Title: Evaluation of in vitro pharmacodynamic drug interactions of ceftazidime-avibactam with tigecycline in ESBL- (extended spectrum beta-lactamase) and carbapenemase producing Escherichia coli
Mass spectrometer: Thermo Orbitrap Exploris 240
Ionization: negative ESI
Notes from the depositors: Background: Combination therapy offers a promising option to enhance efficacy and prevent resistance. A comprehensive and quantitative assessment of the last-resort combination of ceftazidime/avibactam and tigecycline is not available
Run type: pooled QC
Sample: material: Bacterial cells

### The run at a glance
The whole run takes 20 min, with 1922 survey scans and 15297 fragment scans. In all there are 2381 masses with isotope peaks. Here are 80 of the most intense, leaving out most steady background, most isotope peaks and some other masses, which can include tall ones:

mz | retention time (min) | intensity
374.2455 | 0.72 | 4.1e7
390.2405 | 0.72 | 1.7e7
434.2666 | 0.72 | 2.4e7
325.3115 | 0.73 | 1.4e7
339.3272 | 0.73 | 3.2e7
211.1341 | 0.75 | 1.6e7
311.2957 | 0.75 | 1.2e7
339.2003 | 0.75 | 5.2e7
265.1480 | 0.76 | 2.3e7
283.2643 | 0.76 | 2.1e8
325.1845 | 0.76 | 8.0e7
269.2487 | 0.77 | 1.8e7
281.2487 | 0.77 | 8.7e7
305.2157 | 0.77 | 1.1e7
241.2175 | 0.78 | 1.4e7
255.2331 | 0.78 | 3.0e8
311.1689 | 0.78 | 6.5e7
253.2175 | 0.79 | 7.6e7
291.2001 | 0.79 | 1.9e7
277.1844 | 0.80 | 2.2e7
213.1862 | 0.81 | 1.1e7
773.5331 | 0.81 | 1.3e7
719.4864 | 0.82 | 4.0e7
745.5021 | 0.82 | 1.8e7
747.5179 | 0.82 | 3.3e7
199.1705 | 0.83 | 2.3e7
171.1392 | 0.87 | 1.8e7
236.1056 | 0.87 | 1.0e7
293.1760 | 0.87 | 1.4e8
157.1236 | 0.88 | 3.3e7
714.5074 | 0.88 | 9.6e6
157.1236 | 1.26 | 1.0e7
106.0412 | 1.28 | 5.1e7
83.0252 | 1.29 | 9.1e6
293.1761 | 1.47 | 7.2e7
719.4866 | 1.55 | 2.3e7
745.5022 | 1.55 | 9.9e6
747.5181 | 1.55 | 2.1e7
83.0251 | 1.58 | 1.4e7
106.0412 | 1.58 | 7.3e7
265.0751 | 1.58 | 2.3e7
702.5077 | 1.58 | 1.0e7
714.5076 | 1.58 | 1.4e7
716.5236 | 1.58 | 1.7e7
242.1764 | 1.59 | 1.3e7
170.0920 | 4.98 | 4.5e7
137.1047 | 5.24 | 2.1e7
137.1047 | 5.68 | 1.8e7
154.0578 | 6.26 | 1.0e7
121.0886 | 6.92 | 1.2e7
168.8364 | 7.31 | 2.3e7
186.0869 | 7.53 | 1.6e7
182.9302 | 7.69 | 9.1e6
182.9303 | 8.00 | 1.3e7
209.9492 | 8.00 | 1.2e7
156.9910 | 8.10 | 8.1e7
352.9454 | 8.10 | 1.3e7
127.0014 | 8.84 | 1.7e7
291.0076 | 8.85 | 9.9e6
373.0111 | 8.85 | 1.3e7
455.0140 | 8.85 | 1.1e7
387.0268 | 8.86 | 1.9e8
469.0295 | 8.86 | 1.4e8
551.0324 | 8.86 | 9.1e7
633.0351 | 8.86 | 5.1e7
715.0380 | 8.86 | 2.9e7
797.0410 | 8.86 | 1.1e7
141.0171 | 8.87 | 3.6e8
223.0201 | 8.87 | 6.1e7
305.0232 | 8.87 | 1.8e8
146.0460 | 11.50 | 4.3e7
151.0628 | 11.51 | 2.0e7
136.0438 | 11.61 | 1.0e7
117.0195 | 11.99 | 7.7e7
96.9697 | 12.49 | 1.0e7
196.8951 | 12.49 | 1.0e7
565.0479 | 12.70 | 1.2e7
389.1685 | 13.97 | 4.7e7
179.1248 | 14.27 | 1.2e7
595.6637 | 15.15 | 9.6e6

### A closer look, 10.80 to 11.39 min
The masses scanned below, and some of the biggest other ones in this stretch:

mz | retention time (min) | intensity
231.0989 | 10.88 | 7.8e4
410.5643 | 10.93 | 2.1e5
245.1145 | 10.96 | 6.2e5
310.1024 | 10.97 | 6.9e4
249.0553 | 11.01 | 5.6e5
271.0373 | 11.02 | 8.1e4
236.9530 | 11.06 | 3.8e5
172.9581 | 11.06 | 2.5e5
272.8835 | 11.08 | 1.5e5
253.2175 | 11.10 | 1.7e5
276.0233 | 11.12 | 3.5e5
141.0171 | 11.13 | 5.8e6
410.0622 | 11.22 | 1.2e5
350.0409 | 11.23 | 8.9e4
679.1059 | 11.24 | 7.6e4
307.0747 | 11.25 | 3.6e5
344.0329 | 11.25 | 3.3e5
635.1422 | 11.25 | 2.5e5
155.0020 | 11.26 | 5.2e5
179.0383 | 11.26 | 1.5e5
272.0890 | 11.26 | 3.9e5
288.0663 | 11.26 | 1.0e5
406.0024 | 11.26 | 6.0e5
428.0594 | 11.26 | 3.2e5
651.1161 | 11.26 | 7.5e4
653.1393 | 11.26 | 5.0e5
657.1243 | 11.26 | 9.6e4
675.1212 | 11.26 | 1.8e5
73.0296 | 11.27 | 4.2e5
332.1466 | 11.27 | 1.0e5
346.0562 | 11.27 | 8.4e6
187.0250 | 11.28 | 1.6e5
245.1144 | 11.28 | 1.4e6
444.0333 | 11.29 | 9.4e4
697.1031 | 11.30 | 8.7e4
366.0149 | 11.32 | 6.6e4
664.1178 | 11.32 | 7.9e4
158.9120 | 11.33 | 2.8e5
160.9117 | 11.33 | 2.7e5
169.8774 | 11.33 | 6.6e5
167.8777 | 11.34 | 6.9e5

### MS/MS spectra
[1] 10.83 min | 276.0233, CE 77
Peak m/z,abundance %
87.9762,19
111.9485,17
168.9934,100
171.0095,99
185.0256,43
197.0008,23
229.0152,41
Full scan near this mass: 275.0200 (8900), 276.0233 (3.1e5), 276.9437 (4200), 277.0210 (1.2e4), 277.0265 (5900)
Candidate ion formulas, none certain: C14H8ClFNO2- 0.32.

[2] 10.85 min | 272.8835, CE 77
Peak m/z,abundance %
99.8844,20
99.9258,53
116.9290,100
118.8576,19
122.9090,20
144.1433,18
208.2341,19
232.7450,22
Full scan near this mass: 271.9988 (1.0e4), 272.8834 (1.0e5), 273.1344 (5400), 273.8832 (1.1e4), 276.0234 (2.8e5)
Reads as inorganic or metal-containing ion.

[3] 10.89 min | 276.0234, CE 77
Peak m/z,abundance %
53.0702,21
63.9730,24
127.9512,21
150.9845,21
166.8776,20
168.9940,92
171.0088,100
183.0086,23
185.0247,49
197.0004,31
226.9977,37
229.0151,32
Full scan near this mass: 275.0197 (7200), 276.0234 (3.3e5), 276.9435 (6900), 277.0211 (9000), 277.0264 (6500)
Reads as copper adduct ion (CuC9H15N3OS-).

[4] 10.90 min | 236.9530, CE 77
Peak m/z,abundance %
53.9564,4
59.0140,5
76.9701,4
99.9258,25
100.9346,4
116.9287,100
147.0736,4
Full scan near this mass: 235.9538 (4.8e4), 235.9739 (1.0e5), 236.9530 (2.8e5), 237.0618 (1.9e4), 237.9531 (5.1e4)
Reads as inorganic or metal-containing ion. A better scan would help confirm this.

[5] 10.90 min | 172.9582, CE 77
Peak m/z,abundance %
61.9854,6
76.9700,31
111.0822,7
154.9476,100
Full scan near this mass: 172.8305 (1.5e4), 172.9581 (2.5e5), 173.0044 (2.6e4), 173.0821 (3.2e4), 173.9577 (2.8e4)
Reads as inorganic or metal-containing ion.

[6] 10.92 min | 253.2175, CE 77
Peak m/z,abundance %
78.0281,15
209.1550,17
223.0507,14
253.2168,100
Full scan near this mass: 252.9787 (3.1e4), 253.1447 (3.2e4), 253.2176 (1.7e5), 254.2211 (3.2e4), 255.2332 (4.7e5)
Likely formula C16H30O2 ([M-H]-, ion C16H29O2-).

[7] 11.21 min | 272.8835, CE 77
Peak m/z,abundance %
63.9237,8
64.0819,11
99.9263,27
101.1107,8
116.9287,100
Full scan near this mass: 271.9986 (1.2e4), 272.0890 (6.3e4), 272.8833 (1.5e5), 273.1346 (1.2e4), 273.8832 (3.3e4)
Reads as inorganic or metal-containing ion.

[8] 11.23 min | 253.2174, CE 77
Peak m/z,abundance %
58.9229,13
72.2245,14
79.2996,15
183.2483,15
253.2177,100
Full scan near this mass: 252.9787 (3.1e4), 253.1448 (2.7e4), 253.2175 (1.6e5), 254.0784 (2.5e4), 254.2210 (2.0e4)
The ion is C16H29O2-. A better scan would help confirm this.

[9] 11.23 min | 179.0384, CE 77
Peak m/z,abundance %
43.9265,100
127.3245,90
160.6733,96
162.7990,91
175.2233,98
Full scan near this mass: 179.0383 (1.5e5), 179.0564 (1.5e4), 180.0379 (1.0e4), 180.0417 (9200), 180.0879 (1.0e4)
Tentative composition C6H11O4S-. This ion alone may not settle the call. Some main peaks are unassigned, so the spectrum may be mixed.

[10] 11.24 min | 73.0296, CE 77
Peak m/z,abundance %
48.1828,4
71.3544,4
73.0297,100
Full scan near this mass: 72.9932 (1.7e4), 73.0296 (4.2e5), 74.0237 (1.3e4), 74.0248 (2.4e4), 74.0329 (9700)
Tentative composition C3H5O2-. A better scan would help confirm this.

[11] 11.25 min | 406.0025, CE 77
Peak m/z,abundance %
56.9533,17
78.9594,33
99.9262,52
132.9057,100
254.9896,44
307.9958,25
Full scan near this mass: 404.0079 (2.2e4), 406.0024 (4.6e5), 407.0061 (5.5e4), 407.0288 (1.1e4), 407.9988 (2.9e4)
Reads as inorganic or metal-containing ion.

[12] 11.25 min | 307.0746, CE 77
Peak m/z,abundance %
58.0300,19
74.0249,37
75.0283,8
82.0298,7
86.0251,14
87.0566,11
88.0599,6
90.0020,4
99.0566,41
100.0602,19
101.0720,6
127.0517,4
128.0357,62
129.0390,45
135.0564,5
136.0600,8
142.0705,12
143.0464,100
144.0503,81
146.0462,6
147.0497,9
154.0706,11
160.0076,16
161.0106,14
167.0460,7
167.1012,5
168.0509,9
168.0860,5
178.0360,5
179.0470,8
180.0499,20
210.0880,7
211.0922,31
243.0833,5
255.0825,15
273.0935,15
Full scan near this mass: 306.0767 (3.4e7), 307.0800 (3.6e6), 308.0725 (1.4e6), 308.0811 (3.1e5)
Unassigned. The spectrum may be mixed.

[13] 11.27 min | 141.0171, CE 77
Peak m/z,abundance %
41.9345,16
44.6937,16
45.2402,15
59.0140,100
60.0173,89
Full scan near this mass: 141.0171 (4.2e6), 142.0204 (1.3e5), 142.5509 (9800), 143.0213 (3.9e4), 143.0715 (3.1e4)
Tentative composition C4H6NaO4-. This ion alone may not settle the call. Some main peaks are unassigned, so the spectrum may be mixed.

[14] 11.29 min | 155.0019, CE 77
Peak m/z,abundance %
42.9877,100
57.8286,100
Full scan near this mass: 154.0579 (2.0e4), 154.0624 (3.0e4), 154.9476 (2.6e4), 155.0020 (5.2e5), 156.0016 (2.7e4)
Tentative composition C3H7O5S-. A better scan would help confirm this. Some main peaks are unassigned, so the spectrum may be mixed.

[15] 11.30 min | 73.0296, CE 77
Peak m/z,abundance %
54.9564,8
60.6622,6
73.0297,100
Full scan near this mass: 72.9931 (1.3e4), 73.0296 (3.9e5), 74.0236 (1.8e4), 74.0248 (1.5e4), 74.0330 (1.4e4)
Tentative composition C3H5O2-. A better scan would help confirm this.

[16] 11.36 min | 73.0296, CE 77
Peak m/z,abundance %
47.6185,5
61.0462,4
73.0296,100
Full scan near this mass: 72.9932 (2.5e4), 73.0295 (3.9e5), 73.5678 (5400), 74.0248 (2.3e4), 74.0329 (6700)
The ion is C3H5O2-. A better scan would help confirm this.

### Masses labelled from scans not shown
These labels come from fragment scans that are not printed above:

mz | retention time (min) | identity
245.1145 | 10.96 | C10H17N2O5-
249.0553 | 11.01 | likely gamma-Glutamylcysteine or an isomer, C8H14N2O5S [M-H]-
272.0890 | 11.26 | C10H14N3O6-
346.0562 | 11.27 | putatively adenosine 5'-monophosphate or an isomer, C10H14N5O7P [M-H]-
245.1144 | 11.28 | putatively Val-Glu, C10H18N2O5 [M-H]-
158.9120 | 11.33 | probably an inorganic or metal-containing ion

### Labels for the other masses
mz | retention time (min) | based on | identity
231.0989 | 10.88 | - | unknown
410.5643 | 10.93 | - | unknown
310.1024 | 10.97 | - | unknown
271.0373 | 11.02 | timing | probably [M+Na-2H]- of the molecule that gives 249.0553 (likely gamma-Glutamylcysteine or an isomer)
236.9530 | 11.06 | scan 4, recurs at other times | probably an inorganic or metal-containing ion (perhaps background, or a peak's tail)
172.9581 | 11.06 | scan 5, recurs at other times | probably an inorganic or metal-containing ion (perhaps background, or a peak's tail)
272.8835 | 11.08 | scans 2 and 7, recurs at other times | probably an inorganic or metal-containing ion (perhaps background, or a peak's tail)
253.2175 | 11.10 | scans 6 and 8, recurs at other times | probably C16H30O2 [M-H]- (perhaps background, or a peak's tail)
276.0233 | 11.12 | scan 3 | probably a copper adduct ion
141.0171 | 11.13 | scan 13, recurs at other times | tentatively C4H6NaO4- (the spectrum may be mixed) (perhaps background, or a peak's tail)
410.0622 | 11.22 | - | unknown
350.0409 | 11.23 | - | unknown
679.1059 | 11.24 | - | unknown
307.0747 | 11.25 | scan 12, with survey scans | probably an isotope peak of 306.0767
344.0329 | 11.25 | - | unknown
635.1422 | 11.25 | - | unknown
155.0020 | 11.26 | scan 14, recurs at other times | tentatively C3H7O5S- (the spectrum may be mixed) (perhaps background, or a peak's tail)
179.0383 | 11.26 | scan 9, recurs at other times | tentatively C6H11O4S- (the spectrum may be mixed) (perhaps background, or a peak's tail)
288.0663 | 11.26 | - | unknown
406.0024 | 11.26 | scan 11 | probably an inorganic or metal-containing ion
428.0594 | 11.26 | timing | probably [M-H+CH3COONa]- of the molecule that gives 346.0562 (putatively adenosine 5'-monophosphate or an isomer)
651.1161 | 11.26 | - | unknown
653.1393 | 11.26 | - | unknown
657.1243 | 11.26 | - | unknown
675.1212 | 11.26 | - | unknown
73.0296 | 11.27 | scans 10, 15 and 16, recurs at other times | tentatively C3H5O2- (perhaps background, or a peak's tail)
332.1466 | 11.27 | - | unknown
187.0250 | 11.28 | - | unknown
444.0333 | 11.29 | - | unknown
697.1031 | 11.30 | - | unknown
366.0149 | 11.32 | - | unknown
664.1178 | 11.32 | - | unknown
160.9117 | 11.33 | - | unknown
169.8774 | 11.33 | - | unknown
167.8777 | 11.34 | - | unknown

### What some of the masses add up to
- At 11.01 min, 2 masses probably come from one molecule, likely gamma-Glutamylcysteine or an isomer (C8H14N2O5S): 249.0553 [M-H]- and 271.0373 [M+Na-2H]-.
- At 11.27 min, 2 masses probably come from one molecule, putatively adenosine 5'-monophosphate or an isomer (C10H14N5O7P): 346.0562 [M-H]- and 428.0594 [M-H+CH3COONa]-.